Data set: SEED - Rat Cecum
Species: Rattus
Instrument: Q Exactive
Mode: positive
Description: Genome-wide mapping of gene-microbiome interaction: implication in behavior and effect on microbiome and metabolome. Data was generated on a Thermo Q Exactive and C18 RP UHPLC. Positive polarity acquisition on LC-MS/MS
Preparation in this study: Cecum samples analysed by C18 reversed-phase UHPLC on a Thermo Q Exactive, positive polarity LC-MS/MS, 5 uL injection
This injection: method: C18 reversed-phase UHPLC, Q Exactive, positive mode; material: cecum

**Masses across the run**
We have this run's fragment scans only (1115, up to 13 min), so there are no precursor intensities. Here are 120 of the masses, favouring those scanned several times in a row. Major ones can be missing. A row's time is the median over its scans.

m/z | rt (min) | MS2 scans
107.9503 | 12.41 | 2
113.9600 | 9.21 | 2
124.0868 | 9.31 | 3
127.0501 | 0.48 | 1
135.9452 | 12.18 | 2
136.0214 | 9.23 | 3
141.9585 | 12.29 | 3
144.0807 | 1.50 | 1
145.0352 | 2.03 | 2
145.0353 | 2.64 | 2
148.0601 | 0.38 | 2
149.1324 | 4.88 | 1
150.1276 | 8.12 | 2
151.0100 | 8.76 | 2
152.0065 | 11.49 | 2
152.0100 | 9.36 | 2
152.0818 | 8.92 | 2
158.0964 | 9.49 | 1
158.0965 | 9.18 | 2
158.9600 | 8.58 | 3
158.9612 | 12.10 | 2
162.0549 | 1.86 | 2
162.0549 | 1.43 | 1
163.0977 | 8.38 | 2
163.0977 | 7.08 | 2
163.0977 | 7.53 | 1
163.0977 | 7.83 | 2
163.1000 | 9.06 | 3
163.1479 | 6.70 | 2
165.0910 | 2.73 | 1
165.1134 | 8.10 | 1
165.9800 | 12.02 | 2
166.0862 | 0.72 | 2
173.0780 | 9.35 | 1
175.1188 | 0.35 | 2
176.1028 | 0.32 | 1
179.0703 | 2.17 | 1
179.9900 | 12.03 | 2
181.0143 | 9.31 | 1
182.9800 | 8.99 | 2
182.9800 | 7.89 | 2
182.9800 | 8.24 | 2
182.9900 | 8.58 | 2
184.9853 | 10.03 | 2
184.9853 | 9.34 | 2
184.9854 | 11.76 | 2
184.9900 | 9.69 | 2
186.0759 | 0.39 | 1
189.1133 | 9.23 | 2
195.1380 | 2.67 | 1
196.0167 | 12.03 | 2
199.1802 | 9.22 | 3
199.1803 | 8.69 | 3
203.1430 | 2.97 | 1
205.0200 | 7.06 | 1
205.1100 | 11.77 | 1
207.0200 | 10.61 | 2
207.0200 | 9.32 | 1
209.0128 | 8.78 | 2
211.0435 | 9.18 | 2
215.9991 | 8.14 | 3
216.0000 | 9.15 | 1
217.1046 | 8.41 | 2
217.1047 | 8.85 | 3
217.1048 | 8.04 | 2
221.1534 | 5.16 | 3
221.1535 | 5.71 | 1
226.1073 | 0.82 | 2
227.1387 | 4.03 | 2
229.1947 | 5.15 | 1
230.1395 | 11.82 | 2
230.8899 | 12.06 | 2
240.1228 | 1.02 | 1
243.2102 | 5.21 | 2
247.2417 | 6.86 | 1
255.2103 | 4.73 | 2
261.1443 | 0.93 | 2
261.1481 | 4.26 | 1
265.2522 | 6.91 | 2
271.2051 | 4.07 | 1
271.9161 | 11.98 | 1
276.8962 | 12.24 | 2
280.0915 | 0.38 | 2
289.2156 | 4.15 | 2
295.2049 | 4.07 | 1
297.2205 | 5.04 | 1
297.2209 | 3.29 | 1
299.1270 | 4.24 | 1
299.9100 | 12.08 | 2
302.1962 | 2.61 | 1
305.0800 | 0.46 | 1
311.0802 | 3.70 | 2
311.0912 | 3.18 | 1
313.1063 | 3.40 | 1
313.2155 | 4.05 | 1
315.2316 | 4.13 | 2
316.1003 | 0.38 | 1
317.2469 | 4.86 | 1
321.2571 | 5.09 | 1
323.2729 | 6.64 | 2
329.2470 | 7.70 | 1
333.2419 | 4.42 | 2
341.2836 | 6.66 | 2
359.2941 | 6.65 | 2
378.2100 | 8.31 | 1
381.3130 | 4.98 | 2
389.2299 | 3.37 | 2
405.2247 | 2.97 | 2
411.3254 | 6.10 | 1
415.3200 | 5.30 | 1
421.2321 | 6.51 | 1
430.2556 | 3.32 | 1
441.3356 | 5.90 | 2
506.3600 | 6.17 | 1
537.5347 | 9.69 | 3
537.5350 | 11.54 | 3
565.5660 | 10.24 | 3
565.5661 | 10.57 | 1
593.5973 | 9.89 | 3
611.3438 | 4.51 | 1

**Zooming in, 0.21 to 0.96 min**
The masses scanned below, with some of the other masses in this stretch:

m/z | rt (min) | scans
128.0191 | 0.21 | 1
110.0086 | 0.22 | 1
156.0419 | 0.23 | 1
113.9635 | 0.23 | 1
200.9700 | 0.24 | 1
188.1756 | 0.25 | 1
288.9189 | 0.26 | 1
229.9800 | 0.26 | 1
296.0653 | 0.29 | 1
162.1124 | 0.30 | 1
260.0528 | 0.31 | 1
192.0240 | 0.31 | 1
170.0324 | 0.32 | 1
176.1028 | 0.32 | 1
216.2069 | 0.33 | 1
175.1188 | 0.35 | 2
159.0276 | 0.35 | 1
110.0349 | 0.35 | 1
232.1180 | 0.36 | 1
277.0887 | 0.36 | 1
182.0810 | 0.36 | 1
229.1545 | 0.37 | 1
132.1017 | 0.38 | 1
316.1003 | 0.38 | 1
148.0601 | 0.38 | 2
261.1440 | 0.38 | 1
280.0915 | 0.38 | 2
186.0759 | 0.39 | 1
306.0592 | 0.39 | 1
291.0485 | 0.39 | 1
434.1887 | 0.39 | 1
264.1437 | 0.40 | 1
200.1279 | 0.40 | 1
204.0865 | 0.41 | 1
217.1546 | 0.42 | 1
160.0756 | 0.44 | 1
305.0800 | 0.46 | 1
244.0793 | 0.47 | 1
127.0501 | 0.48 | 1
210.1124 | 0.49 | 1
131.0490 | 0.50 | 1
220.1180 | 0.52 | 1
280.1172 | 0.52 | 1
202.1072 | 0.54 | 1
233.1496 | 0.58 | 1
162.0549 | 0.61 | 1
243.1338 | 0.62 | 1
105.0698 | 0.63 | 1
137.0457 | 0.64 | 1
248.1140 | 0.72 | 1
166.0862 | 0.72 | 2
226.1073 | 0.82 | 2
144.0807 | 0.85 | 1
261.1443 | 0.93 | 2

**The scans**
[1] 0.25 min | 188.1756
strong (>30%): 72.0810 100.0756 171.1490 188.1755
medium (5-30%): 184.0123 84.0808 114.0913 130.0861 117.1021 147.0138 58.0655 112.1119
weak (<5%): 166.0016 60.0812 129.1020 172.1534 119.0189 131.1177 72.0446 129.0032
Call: [M+H]+, C9H21N3O, C(CCNCCCCN)NC(C)=O, N1-Acetylspermidine [level 2].
Annotated peaks: 58.0655 C3H8N+ (loss of C6H14N2O) | 72.0446 C3H6NO+ (loss of C6H16N2) | 72.0810 C4H10N+ (piece *CCCCN) | 84.0808 C5H10N+ (loss of C4H12N2O) | 100.0756 C5H10NO+ (piece *CCCNC(C)=O) | 112.1119 C7H14N+ (loss of C2H8N2O) | 114.0913 C6H12NO+ (loss of C3H10N2) | 117.1021 C5H13N2O+ (piece *NCCCNC(C)=O) | 129.1020 C6H13N2O+ (piece *CNCCCNC(C)=O) | 131.1177 C6H15N2O+ (piece *CNCCCNC(C)=O) | 171.1490 C9H19N2O+ (loss of NH3) | 188.1755 precursor

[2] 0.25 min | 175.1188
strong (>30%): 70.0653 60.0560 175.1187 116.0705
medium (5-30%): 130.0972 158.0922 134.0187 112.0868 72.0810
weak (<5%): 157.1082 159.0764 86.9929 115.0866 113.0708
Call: Level 2: Arginine | C6H14N4O2 | [M+H]+ | N(CCCC(N)C(=O)O)C(=N)N. Belongs to Organic acids and derivatives / Carboxylic acids and derivatives.
Annotated peaks: 70.0653 C4H8N+ (loss of C2H7N3O2) | 72.0810 C4H10N+ (loss of C2H5N3O2) | 112.0868 C5H10N3+ (loss of CH5NO2) | 113.0708 C5H9N2O+ (loss of CH6N2O) | 115.0866 C5H11N2O+ (loss of CH4N2O) | 116.0705 C5H10NO2+ (piece *CCCC(N)C(=O)O) | 130.0972 C5H12N3O+ (loss of CH3NO) | 157.1082 C6H13N4O+ (loss of H2O) | 158.0922 C6H12N3O2+ (loss of NH3) | 175.1187 precursor

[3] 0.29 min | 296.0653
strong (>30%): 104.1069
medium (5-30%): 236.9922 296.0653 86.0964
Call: Best structure, with high confidence: Glycero-3-phosphocholine, C[N+](C)(C)CCOP(=O)([O-])OCC(O)CO (C8H20NO6P, [M+K]+). (p = 0.95). Class: Glycerophospholipids.
Possible structures for C8H20NO6P [M+K]+ (probability): Glycero-3-phosphocholine, C[N+](C)(C)CCOP(=O)([O-])OCC(O)CO, p=0.95 | not listed, p=0.05
Annotated peaks: 86.0964 C5H12N+ | 104.1069 C5H14NO+ choline | 236.9922 C5H11KO6P+ (piece *CCOP(=O)([O-])OCC(O)CO) | 296.0653 precursor

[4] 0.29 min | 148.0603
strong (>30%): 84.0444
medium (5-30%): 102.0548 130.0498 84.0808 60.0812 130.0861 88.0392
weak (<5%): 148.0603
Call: Level 2: glutamic acid | C5H9NO4 | [M+H]+ | NC(CCC(=O)O)C(=O)O. Belongs to Organic acids and derivatives / Carboxylic acids and derivatives.
Annotated peaks: 84.0444 C4H6NO+ (loss of CH2O2 + H2O) | 102.0548 C4H8NO2+ (loss of CH2O2) | 130.0498 C5H8NO3+ (loss of H2O) | 148.0603 precursor

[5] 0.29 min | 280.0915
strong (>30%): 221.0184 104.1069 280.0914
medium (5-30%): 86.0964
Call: Best structure, with high confidence: Glycero-3-phosphocholine, C[N+](C)(C)CCOP(=O)([O-])OCC(O)CO (C8H20NO6P, [M+Na]+). (p = 0.98). Class: Glycerophospholipids.
Possible structures for C8H20NO6P [M+Na]+ (probability): Glycero-3-phosphocholine, C[N+](C)(C)CCOP(=O)([O-])OCC(O)CO, p=0.98 | not listed, p=0.02
Annotated peaks: 86.0964 C5H12N+ (loss of C3H8NaO6P) | 104.1069 C5H14NO+ choline | 221.0184 C5H11NaO6P+ (piece *CCOP(=O)([O-])OCC(O)CO) | 280.0914 precursor

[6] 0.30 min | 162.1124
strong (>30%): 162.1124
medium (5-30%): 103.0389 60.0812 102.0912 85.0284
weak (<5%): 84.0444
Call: The ion is C7H16NO3+. (p = 1.00).
Annotated peaks: 60.0812 C3H10N+ (loss of C4H6O3) | 85.0284 C4H5O2+ | 102.0912 C5H12NO+ (loss of C2H4O2) | 103.0389 C4H7O3+ (loss of C3H9N) | 162.1124 precursor

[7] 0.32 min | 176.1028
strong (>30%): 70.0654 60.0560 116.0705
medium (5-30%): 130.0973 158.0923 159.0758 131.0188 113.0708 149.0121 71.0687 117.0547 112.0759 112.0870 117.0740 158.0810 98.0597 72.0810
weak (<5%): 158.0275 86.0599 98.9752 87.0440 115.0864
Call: Level 3: related to the [M+H]+ ion of Arginine, N=C(N)NCCCC(N)C(=O)O, with +O -HN (+0.9840 Da). Likely C6H13N3O3, observed as [M+H]+. Reads as NH replaced by O (such as amide to acid). The scaffold is a hypothesis.
Annotated peaks: 70.0654 C4H8N+ (loss of C2H6N2O3) | 72.0810 C4H10N+ (loss of C2H4N2O3) | 98.0597 C5H8NO+ (loss of CH6N2O2) | 112.0870 C5H10N3+ (loss of CH2O2 + H2O) | 113.0708 C5H9N2O+ (loss of CH5NO2) | 115.0864 C5H11N2O+ (loss of CH3NO2) | 116.0705 C5H10NO2+ (loss of CH4N2O) | 117.0547 C5H9O3+ (loss of CH5N3) | 130.0973 C5H12N3O+ (loss of CH2O2) | 158.0923 C6H12N3O2+ (loss of H2O) | 159.0758 C6H11N2O3+ (loss of NH3)

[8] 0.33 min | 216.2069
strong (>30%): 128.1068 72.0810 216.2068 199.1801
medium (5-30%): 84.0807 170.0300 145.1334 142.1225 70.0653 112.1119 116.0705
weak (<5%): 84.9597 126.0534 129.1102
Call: Likely formula C11H25N3O ([M+H]+, ion C11H26N3O+). (p = 0.99). Class: Carboximidic acids and derivatives.
Possible structures for C11H25N3O [M+H]+ (probability): CCCC(=O)NCCCNCCCCN (in silico), p=0.11 | N-[3-(4-aminobutylamino)propyl]-2-methylpropanamide, CC(C)C(=O)NCCCNCCCCN (in silico), p=0.04 | not listed, p=0.85
Annotated peaks: 70.0653 C4H8N+ (loss of C7H18N2O) | 72.0810 C4H10N+ (loss of C7H16N2O) | 84.0807 C5H10N+ (loss of C6H16N2O) | 112.1119 C7H14N+ (loss of C4H12N2O) | 128.1068 C7H14NO+ (loss of C4H12N2) | 142.1225 C8H16NO+ (loss of C3H10N2) | 145.1334 C7H17N2O+ (loss of C4H9N) | 199.1801 C11H23N2O+ (loss of NH3) | 216.2068 precursor

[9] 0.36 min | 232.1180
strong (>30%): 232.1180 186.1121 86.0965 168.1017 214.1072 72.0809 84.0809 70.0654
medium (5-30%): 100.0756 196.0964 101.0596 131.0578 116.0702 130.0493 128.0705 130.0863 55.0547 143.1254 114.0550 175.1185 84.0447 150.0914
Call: The ion is C10H18NO5+. (p = 0.99). Class: Carboxylic acids and derivatives.
Possible structures (probability): CC(C)C(NCC(=O)C(O)C(O)CO)C(=O)O as [M+H-H2O]+, p=0.08 | CC(C)C(C(=O)O)N1CC(O)CC1C(=O)O as [M+H]+, p=0.05 | not listed, p=0.87
Annotated peaks: 55.0547 C4H7+ (loss of C6H11NO5) | 70.0654 C4H8N+ (loss of C6H10O5) | 72.0809 C4H10N+ (loss of C6H8O5) | 84.0447 C4H6NO+ (loss of C6H12O4) | 84.0809 C5H10N+ (loss of C5H8O5) | 86.0965 C5H12N+ (loss of C5H6O5) | 100.0756 C5H10NO+ (loss of C5H8O4) | 101.0596 C5H9O2+ (loss of C5H9NO3) | 114.0550 C5H8NO2+ (loss of C5H10O3) | 116.0702 C5H10NO2+ (loss of C5H8O3) | 128.0705 C6H10NO2+ (loss of C4H8O3) | 130.0493 C5H8NO3+ (loss of C5H10O2) | 130.0863 C6H12NO2+ (loss of C4H6O3) | 150.0914 C9H12NO+ | 168.1017 C9H14NO2+ (loss of CH2O2 + H2O) | 186.1121 C9H16NO3+ (loss of CH2O2) | 196.0964 C10H14NO3+ (loss of 2 H2O) | 214.1072 C10H16NO4+ (loss of H2O) | 232.1180 precursor

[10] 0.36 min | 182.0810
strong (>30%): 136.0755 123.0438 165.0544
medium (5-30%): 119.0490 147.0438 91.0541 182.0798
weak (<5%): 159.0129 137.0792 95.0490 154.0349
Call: [M+H]+ of Tyrosine (C9H11NO3); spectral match. NC(Cc1ccc(O)cc1)C(=O)O. (Organic acids and derivatives > Carboxylic acids and derivatives).
Annotated peaks: 91.0541 C7H7+ (loss of C2H5NO3) | 95.0490 C6H7O+ (loss of C3H5NO2) | 119.0490 C8H7O+ (loss of CH5NO2) | 123.0438 C7H7O2+ (loss of C2H5NO) | 136.0755 C8H10NO+ (loss of CH2O2) | 147.0438 C9H7O2+ (loss of H2O + NH3) | 165.0544 C9H9O3+ (loss of NH3) | 182.0798 precursor

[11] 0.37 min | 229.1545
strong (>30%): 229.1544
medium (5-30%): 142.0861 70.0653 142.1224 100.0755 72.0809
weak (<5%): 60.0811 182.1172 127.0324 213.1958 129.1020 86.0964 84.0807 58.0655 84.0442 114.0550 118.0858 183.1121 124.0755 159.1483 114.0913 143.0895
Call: The ion is C11H21N2O3+. (p = 1.00).
Annotated peaks: 58.0655 C3H8N+ (loss of C8H13NO3) | 60.0811 C3H10N+ (loss of C8H11NO3) | 70.0653 C4H8N+ (loss of C7H13NO3) | 72.0809 C4H10N+ (loss of C7H11NO3) | 84.0442 C4H6NO+ (loss of C7H15NO2) | 84.0807 C5H10N+ (loss of C6H11NO3) | 86.0964 C5H12N+ (loss of C6H9NO3) | 100.0755 C5H10NO+ (loss of C6H11NO2) | 114.0550 C5H8NO2+ (loss of C6H13NO) | 114.0913 C6H12NO+ (loss of C5H9NO2) | 118.0858 C5H12NO2+ (loss of C6H9NO) | 124.0755 C7H10NO+ (loss of C4H11NO2) | 129.1020 C6H13N2O+ (loss of C5H8O2) | 142.0861 C7H12NO2+ (loss of C4H9NO) | 142.1224 C8H16NO+ (loss of C3H5NO2) | 159.1483 C8H19N2O+ (loss of C3H2O2) | 182.1172 C10H16NO2+ (loss of CH5NO) | 183.1121 C9H15N2O2+ (loss of C2H6O) | 229.1544 precursor

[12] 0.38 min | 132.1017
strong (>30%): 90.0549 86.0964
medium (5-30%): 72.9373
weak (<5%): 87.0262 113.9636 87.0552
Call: Likely formula C6H13NO2 ([M+H]+, ion C6H14NO2+). (p = 0.97). Class: Carboxylic acids and derivatives.
Possible structures for C6H13NO2 [M+H]+ (probability): 2-(propan-2-ylamino)propanoic acid, CC(C)NC(C)C(=O)O, p=0.05 | Leucine, CC(C)CC(N)C(=O)O, p=0.05 | not listed, p=0.90
Annotated peaks: 86.0964 C5H12N+ (loss of CH2O2) | 90.0549 C3H8NO2+ (loss of C3H6)

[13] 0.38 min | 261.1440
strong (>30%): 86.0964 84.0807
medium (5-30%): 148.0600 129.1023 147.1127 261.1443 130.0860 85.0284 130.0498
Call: Level 3: C11H20N2O5 | [M+H]+ | Leu-Glu or isomer | CC(C)CC(N)C(=O)NC(CCC(=O)O)C(=O)O.
Annotated peaks: 84.0807 C5H10N+ (loss of C6H11NO5) | 85.0284 C4H5O2+ (loss of C7H16N2O3) | 86.0964 C5H12N+ (loss of C6H9NO5) | 129.1023 C6H13N2O+ (loss of C5H8O4) | 130.0498 C5H8NO3+ (loss of C6H13NO2) | 130.0860 C6H12NO2+ (loss of C5H9NO3) | 147.1127 C6H15N2O2+ (loss of C5H6O3) | 148.0600 C5H10NO4+ (loss of C6H11NO) | 261.1443 precursor

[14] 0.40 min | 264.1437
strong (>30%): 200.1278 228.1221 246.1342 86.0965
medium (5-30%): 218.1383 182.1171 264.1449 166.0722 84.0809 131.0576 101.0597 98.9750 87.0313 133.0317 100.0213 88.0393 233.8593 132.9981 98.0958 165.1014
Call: Likely formula C11H21NO6 ([M+H]+, ion C11H22NO6+). (p = 0.94). Class: Carboxylic acids and derivatives.
Possible structures for C11H21NO6 [M+H]+ (probability): CC(C)CC(NCC(=O)C(O)C(O)CO)C(=O)O, p=0.19 | CC(C)CC(NCC1(O)OCC(O)C1O)C(=O)O (in silico), p=0.06 | not listed, p=0.75
Annotated peaks: 84.0809 C5H10N+ (loss of C6H12O6) | 86.0965 C5H12N+ (loss of C6H10O6) | 88.0393 C3H6NO2+ (loss of C8H16O4) | 98.0958 C6H12N+ (loss of C5H10O6) | 101.0597 C5H9O2+ (loss of C6H13NO4) | 182.1171 C10H16NO2+ | 200.1278 C10H18NO3+ (loss of CH2O2 + H2O) | 218.1383 C10H20NO4+ (loss of CH2O2) | 228.1221 C11H18NO4+ (loss of 2 H2O) | 246.1342 C11H20NO5+ (loss of H2O) | 264.1449 precursor

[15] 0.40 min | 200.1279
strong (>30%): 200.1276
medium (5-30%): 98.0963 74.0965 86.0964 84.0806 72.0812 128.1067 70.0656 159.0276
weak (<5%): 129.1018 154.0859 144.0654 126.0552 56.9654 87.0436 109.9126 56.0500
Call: The ion is C10H18NO3+. (p = 0.99).
Annotated peaks: 56.0500 C3H6N+ (loss of C7H12O3) | 70.0656 C4H8N+ (loss of C6H10O3) | 72.0812 C4H10N+ (loss of C6H8O3) | 74.0965 C4H12N+ (loss of C6H6O3) | 84.0806 C5H10N+ (loss of C5H8O3) | 86.0964 C5H12N+ (loss of C5H6O3) | 87.0436 C4H7O2+ (loss of C6H11NO) | 98.0963 C6H12N+ (loss of C4H6O3) | 126.0552 C6H8NO2+ (loss of C4H10O) | 128.1067 C7H14NO+ (loss of C3H4O2) | 144.0654 C6H10NO3+ (loss of C4H8) | 154.0859 C8H12NO2+ (loss of C2H6O) | 200.1276 precursor

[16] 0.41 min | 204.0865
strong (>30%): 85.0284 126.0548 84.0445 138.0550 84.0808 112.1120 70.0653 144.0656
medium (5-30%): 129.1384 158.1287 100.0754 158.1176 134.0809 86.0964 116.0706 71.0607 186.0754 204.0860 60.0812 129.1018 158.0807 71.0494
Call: The ion is C8H14NO5+. (p = 0.99).
Annotated peaks: 60.0812 C3H10N+ (loss of C5H4O5) | 70.0653 C4H8N+ (loss of C4H6O5) | 71.0494 C4H7O+ (loss of C4H7NO4) | 84.0445 C4H6NO+ (loss of C4H8O4) | 84.0808 C5H10N+ (loss of C3H4O5) | 85.0284 C4H5O2+ (loss of C4H9NO3) | 86.0964 C5H12N+ (loss of C3H2O5) | 100.0754 C5H10NO+ (loss of C3H4O4) | 116.0706 C5H10NO2+ (loss of C3H4O3) | 126.0548 C6H8NO2+ (loss of C2H6O3) | 134.0809 C5H12NO3+ (loss of C3H2O2) | 138.0550 C7H8NO2+ | 144.0656 C6H10NO3+ (loss of C2H4O2) | 158.0807 C7H12NO3+ (loss of CH2O2) | 186.0754 C8H12NO4+ (loss of H2O) | 204.0860 precursor

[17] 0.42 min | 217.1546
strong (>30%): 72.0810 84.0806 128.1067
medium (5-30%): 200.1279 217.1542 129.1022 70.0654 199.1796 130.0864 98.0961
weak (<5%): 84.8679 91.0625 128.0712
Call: Likely formula C10H20N2O3 ([M+H]+, ion C10H21N2O3+). (p = 0.95). Class: Carboxylic acids and derivatives.
Annotated peaks: 70.0654 C4H8N+ (loss of C6H13NO3) | 72.0810 C4H10N+ (loss of C6H11NO3) | 84.0806 C5H10N+ (loss of C5H11NO3) | 98.0961 C6H12N+ (loss of C4H9NO3) | 128.0712 C6H10NO2+ (loss of C4H11NO) | 128.1067 C7H14NO+ (loss of C3H7NO2) | 129.1022 C6H13N2O+ (loss of C4H8O2) | 130.0864 C6H12NO2+ (loss of C4H9NO) | 200.1279 C10H18NO3+ (loss of NH3) | 217.1542 precursor

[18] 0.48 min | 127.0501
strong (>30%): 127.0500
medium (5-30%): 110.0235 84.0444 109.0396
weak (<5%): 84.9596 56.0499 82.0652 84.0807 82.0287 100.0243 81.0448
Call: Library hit: Thymine; C5H6N2O2; [M+H]+; n1cc(C)c(O)nc1O.
Annotated peaks: 56.0499 C3H6N+ (loss of C2HNO2) | 81.0448 C4H5N2+ (loss of CH2O2) | 82.0287 C4H4NO+ (loss of CH3NO) | 84.0444 C4H6NO+ (loss of HNCO) | 109.0396 C5H5N2O+ (loss of H2O) | 110.0235 C5H4NO2+ (loss of NH3) | 127.0500 precursor

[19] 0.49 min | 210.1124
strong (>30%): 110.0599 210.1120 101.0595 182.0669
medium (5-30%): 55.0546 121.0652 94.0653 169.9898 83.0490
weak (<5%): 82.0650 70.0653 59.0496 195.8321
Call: The ion is C11H16NO3+. (p = 0.99).
Possible structures for C11H15NO3 [M+H]+ (probability): 5-(4-methyl-2-oxo-1-pyridinyl)pentanoic acid, Cc1ccn(CCCCC(=O)O)c(=O)c1, p=0.06 | 5-(3-methyl-2-oxo-1-pyridinyl)pentanoic acid, Cc1cccn(CCCCC(=O)O)c1=O, p=0.04 | not listed, p=0.90
Annotated peaks: 55.0546 C4H7+ (loss of C7H9NO3) | 59.0496 C3H7O+ (loss of C8H9NO2) | 70.0653 C4H8N+ (loss of C7H8O3) | 82.0650 C5H8N+ (loss of C6H8O3) | 83.0490 C5H7O+ (loss of C6H9NO2) | 94.0653 C6H8N+ (loss of C5H8O3) | 101.0595 C5H9O2+ (loss of C6H7NO) | 110.0599 C6H8NO+ (loss of C5H8O2) | 121.0652 C8H9O+ (loss of C3H7NO2) | 210.1120 precursor

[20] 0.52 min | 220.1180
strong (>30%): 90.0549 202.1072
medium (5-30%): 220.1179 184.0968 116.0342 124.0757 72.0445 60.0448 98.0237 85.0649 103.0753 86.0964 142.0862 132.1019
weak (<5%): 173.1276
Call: Neutral formula C9H17NO5 ([M+H]+); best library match pantothenic acid, SMILES CC(C)(CO)C(O)C(=O)NCCC(=O)O. (Organic oxygen compounds > Organooxygen compounds).
Annotated peaks: 72.0445 C3H6NO+ (loss of C6H12O4) | 85.0649 C5H9O+ (loss of C4H9NO4) | 86.0964 C5H12N+ (loss of C4H6O5) | 90.0549 C3H8NO2+ (loss of C6H10O3) | 98.0237 C4H4NO2+ | 103.0753 C5H11O2+ (piece *C(O)C(C)(C)CO) | 116.0342 C4H6NO3+ (piece *C(=O)NCCC(=O)O) | 124.0757 C7H10NO+ | 142.0862 C7H12NO2+ (loss of C2H6O3) | 184.0968 C9H14NO3+ (loss of 2 H2O) | 202.1072 C9H16NO4+ (loss of H2O) | 220.1179 precursor

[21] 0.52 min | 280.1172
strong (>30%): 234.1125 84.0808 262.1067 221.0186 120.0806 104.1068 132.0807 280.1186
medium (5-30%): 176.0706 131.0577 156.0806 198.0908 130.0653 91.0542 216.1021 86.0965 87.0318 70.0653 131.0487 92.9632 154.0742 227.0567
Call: The ion is C14H18NO5+. (p = 0.93).
Annotated peaks: 70.0653 C4H8N+ | 84.0808 C5H10N+ (loss of C9H8O5) | 86.0965 C5H12N+ (loss of C9H6O5) | 91.0542 C7H7+ (loss of C7H11NO5) | 120.0806 C8H10N+ (loss of C6H8O5) | 130.0653 C9H8N+ (loss of C5H10O5) | 131.0487 C9H7O+ (loss of C5H11NO4) | 132.0807 C9H10N+ (loss of C5H8O5) | 156.0806 C11H10N+ (loss of C3H8O5) | 176.0706 C10H10NO2+ (loss of C4H8O3) | 198.0908 C13H12NO+ | 216.1021 C13H14NO2+ (loss of CH2O2 + H2O) | 234.1125 C13H16NO3+ (loss of CH2O2) | 262.1067 C14H16NO4+ (loss of H2O) | 280.1186 precursor

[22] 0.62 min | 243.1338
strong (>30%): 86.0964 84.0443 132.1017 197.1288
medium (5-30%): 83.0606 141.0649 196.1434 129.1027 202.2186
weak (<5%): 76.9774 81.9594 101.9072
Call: The ion is C11H19N2O4+. (p = 1.00). Class: Carboxylic acids and derivatives.
Annotated peaks: 83.0606 C4H7N2+ (loss of C7H12O4) | 84.0443 C4H6NO+ (loss of C7H13NO3) | 86.0964 C5H12N+ (loss of C6H7NO4) | 129.1027 C6H13N2O+ (loss of C5H6O3) | 132.1017 C6H14NO2+ (loss of C5H5NO2) | 141.0649 C6H9N2O2+ (loss of C5H10O2) | 197.1288 C10H17N2O2+ (loss of CH2O2)

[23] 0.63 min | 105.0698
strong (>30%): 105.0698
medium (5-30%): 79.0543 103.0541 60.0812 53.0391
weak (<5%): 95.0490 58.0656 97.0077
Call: The ion is C8H9+. (p = 1.00).
Annotated peaks: 53.0391 C4H5+ (loss of C4H4) | 79.0543 C6H7+ (loss of C2H2) | 105.0698 precursor

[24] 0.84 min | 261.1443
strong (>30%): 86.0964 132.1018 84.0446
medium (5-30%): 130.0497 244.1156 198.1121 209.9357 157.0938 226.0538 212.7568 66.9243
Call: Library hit: gamma-Glutamylleucine; C11H20N2O5; [M+H]+; CC(C)CC(NC(=O)CCC(N)C(=O)O)C(=O)O. Regioisomers cannot be ruled out by MS2.
Annotated peaks: 84.0446 C4H6NO+ (loss of C7H15NO4) | 86.0964 C5H12N+ (loss of C6H9NO5) | 130.0497 C5H8NO3+ (loss of C6H13NO2) | 132.1018 C6H14NO2+ (loss of C5H7NO3) | 198.1121 C10H16NO3+ (loss of CH5NO2)

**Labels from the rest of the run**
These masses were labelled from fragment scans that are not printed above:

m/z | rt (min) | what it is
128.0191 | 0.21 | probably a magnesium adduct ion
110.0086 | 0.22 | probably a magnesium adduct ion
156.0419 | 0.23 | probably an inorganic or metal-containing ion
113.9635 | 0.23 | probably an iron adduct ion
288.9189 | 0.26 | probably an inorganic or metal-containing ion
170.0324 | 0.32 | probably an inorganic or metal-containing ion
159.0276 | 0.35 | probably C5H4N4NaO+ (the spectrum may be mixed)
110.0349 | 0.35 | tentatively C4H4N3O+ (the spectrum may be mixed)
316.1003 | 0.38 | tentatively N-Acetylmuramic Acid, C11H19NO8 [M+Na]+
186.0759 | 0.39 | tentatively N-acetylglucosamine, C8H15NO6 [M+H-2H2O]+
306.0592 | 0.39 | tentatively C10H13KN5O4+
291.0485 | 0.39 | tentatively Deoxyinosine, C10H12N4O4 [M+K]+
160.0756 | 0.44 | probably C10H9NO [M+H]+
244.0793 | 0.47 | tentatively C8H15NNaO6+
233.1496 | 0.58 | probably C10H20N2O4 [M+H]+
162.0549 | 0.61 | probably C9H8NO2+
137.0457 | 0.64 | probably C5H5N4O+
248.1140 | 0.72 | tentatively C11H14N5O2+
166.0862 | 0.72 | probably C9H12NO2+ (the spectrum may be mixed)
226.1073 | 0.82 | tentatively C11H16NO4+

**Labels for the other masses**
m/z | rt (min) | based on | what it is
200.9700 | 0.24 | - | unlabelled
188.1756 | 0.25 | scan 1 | putatively N1-Acetylspermidine, C9H21N3O [M+H]+
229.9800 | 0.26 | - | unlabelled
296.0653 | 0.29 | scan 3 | Glycero-3-phosphocholine, C8H20NO6P [M+K]+
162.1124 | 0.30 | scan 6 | C7H16NO3+
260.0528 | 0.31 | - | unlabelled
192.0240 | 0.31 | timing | probably [M+2Na-H]+ of the molecule that gives 148.0601 (putatively glutamic acid)
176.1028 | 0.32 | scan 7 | probably C6H13N3O3 [M+H]+
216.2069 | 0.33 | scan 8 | probably C11H25N3O [M+H]+
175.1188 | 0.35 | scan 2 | putatively Arginine, C6H14N4O2 [M+H]+
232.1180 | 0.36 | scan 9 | C10H18NO5+
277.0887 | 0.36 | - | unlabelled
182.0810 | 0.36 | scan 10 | putatively Tyrosine, C9H11NO3 [M+H]+
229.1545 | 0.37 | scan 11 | C11H21N2O3+
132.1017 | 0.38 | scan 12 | probably C6H13NO2 [M+H]+
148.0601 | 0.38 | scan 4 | putatively glutamic acid, C5H9NO4 [M+H]+
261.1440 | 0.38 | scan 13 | tentatively Leu-Glu or an isomer, C11H20N2O5 [M+H]+
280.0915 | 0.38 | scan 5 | Glycero-3-phosphocholine, C8H20NO6P [M+Na]+
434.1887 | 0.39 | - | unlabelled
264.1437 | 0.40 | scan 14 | probably C11H21NO6 [M+H]+
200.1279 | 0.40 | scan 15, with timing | probably [M+H-NH3]+ of the molecule that gives 217.1546 (C10H20N2O3)
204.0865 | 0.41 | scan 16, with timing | probably [M+H-H2O]+ of the molecule that gives 186.0759 (tentatively N-acetylglucosamine)
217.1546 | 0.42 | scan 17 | probably C10H20N2O3 [M+H]+
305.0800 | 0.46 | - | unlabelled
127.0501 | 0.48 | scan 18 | putatively Thymine, C5H6N2O2 [M+H]+
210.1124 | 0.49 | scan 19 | C11H16NO3+
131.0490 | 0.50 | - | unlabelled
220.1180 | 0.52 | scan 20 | putatively pantothenic acid, C9H17NO5 [M+H]+
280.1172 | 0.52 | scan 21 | C14H18NO5+
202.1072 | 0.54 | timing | probably [M+H-H2O]+ of the molecule that gives 220.1180 (putatively pantothenic acid)
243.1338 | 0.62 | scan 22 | C11H19N2O4+
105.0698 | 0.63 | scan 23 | C8H9+
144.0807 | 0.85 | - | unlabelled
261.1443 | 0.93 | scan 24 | putatively gamma-Glutamylleucine or an isomer, C11H20N2O5 [M+H]+

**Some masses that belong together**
- At 0.38 min, 2 masses probably come from one molecule, putatively glutamic acid (C5H9NO4): 148.0601 [M+H]+ and 192.0240 [M+2Na-H]+.
- At 0.39 min, 2 masses probably come from one molecule, tentatively N-acetylglucosamine (C8H15NO6): 186.0759 [M+H-2H2O]+ and 204.0865 [M+H-H2O]+.
- At 0.42 min, 2 masses probably come from one molecule, C10H20N2O3: 217.1546 [M+H]+ and 200.1279 [M+H-NH3]+.
- At 0.52 min, 2 masses probably come from one molecule, putatively pantothenic acid (C9H17NO5): 220.1180 [M+H]+ and 202.1072 [M+H-H2O]+.